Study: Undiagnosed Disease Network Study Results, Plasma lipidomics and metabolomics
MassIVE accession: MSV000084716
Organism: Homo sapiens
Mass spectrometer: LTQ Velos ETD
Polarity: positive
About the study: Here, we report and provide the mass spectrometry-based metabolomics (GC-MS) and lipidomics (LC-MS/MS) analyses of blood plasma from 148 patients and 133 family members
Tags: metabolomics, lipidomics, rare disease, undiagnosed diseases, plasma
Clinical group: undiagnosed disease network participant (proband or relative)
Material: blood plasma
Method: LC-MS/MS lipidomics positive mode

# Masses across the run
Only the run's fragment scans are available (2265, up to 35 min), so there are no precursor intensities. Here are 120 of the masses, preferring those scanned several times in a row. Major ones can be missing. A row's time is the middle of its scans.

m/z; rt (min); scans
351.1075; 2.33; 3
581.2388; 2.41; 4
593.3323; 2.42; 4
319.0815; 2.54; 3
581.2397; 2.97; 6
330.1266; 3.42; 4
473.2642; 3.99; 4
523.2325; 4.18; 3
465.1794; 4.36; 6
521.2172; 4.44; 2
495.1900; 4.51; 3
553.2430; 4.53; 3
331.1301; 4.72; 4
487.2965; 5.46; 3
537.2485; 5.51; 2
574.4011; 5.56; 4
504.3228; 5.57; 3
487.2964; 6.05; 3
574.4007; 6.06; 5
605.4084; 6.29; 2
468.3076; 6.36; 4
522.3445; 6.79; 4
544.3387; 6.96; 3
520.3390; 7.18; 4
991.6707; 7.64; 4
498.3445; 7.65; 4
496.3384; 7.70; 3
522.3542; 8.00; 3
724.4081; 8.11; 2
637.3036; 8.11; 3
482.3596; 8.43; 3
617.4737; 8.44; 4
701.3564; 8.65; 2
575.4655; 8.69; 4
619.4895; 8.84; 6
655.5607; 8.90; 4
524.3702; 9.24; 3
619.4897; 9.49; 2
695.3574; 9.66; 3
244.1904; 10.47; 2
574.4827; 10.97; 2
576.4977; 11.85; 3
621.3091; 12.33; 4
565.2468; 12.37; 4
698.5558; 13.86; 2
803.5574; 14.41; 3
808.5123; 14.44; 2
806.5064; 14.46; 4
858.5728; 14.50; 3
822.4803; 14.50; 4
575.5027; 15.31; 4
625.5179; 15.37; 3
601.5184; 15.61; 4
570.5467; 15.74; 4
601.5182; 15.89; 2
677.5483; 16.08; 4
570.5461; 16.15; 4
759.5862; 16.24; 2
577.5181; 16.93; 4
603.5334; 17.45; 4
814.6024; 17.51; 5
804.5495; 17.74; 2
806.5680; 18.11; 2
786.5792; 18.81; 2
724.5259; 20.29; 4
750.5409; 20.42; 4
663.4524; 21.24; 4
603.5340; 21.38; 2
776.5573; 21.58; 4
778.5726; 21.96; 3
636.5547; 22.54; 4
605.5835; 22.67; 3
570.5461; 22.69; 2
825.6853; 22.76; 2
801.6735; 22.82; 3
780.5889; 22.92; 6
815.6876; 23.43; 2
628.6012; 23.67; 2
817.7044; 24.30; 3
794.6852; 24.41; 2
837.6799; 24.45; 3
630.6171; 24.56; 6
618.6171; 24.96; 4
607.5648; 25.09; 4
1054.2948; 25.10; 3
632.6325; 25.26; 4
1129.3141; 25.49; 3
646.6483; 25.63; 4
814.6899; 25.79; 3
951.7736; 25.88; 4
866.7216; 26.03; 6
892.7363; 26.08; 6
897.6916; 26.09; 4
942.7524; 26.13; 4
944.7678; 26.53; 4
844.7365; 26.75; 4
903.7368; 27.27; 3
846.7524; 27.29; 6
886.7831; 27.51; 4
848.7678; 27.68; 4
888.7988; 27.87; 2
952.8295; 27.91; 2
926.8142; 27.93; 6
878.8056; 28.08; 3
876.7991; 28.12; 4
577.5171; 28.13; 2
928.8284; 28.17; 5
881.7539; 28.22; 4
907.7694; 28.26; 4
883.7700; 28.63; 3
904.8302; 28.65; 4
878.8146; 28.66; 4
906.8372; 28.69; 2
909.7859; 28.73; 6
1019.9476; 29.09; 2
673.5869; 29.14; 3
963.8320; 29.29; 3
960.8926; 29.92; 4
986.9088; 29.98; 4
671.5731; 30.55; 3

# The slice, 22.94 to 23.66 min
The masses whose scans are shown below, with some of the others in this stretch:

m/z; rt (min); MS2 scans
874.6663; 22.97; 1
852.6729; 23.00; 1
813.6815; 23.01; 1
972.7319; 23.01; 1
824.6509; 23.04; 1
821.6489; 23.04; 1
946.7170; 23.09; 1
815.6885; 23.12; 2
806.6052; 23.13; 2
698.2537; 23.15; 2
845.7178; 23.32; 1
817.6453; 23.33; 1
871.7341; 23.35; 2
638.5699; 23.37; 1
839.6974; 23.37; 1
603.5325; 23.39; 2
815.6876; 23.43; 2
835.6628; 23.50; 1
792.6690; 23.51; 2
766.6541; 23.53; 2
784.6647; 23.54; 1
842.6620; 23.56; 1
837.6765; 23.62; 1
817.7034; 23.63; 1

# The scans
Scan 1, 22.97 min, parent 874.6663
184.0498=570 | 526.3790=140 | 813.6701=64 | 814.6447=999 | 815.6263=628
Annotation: Likely formula C52H92NO7P ([M+H]+, ion C52H93NO7P+). This scan alone may not settle the call.
Fragment ions:
814.6447 = C50H89NO5P+ loss of C2H4O2

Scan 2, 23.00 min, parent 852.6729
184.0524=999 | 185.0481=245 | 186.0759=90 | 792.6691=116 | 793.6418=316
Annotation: A weak lead: PC O-42:5, C50H92NO7P, [M+H]+. The selected precursor is its M+2 isotope peak.

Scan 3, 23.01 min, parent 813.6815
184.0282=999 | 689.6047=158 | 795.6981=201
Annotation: Ion formula probably C47H94N2O6P+. This scan alone may not settle the call.
Fragment ions:
184.0282 = C8H9O3P+•

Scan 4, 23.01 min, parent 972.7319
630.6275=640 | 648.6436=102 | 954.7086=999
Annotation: Ion formula probably C54H102NO13+. This scan alone may not settle the call.

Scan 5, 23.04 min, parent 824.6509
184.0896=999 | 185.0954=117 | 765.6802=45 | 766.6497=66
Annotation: Ion formula probably C48H91NO7P+. This scan alone may not settle the call.

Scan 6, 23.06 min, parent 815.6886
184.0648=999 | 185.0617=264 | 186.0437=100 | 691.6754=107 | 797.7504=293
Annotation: Probably SM 42:2;O2, C47H93N2O6P, as [M+H]+. The selected precursor is its M+2 isotope peak.

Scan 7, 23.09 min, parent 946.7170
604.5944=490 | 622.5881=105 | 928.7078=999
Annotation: Probably Hex2Cer 40:1;O2, C52H99NO13, as [M+H]+. This scan alone may not settle the call.
Fragment ions:
928.7078 = C52H98NO12+ loss of H2O

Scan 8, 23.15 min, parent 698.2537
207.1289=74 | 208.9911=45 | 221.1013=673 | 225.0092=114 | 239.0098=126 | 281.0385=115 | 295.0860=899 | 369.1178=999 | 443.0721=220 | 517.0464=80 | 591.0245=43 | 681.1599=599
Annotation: Likely siloxane background ion. This scan alone may not settle the call.

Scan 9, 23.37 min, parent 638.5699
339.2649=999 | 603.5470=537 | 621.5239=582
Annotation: Ion formula probably C39H76NO5+. This scan alone may not settle the call. Some main peaks are unassigned, so the spectrum may be mixed.

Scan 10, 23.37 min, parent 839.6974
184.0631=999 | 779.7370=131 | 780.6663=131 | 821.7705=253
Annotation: Likely formula C49H95N2O6P ([M+H]+, ion C49H96N2O6P+). This scan alone may not settle the call.
Fragment ions:
184.0631 = C11H8N2O+•

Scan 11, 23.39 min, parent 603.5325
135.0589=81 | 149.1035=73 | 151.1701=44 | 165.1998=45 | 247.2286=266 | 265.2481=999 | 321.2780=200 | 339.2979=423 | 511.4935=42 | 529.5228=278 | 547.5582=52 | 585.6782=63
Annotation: Ion formula probably C39H71O4+.

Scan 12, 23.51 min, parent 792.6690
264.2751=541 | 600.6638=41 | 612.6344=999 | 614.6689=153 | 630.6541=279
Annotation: Ion formula probably C48H90NO7+.

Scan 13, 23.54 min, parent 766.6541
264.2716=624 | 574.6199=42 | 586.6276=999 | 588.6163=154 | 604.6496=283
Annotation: Likely formula C46H89NO8 ([M+H-H2O]+, ion C46H88NO7+). This scan alone may not settle the call.
Fragment ions:
586.6276 = C41H80N+

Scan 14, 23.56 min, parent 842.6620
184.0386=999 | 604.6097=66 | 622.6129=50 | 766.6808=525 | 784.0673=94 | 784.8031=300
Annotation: Likely formula C48H92NO8P ([M+H]+, ion C48H93NO8P+). This scan alone may not settle the call.
Fragment ions:
622.6129 = C40H80NO3+
184.0386 = C11H6NO2+

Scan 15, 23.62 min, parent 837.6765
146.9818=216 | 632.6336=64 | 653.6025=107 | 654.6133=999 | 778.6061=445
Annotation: Probably SM 42:1;O2, C47H95N2O6P, as [M+Na]+.
Fragment ions:
778.6061 = C44H86NNaO6P+ loss of C3H9N
654.6133 = C42H81NNaO2+
146.9818 = C2H5NaO4P+

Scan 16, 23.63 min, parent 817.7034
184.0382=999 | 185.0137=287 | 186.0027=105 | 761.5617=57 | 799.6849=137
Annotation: Ion formula probably C47H96N2O6P+. The selected precursor is its M+2 isotope peak.

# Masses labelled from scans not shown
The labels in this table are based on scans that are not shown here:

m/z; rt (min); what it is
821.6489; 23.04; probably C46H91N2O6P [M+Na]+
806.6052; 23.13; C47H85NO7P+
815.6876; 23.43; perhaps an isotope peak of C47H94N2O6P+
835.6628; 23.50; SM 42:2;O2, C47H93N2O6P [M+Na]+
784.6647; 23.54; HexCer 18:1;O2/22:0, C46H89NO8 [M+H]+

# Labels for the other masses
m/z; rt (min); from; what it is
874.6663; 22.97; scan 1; probably C52H92NO7P [M+H]+
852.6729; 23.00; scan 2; perhaps an isotope peak of C50H93NO7P+
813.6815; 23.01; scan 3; tentatively C47H94N2O6P+
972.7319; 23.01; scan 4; tentatively C54H102NO13+
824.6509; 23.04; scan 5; tentatively C48H91NO7P+
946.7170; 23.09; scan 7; likely Hex2Cer 40:1;O2, C52H99NO13 [M+H]+
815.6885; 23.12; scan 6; perhaps an isotope peak of C47H94N2O6P+
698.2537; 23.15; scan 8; probably a siloxane background ion
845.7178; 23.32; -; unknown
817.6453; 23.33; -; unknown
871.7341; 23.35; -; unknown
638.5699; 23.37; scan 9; tentatively C39H76NO5+ (the spectrum may be mixed)
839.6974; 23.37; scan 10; probably C49H95N2O6P [M+H]+
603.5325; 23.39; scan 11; tentatively C39H71O4+
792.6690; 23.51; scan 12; tentatively C48H90NO7+
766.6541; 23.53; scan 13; probably C46H89NO8 [M+H-H2O]+
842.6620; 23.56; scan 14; probably C48H92NO8P [M+H]+
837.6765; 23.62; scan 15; likely SM 42:1;O2, C47H95N2O6P [M+Na]+
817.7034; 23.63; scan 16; perhaps an isotope peak of C47H96N2O6P+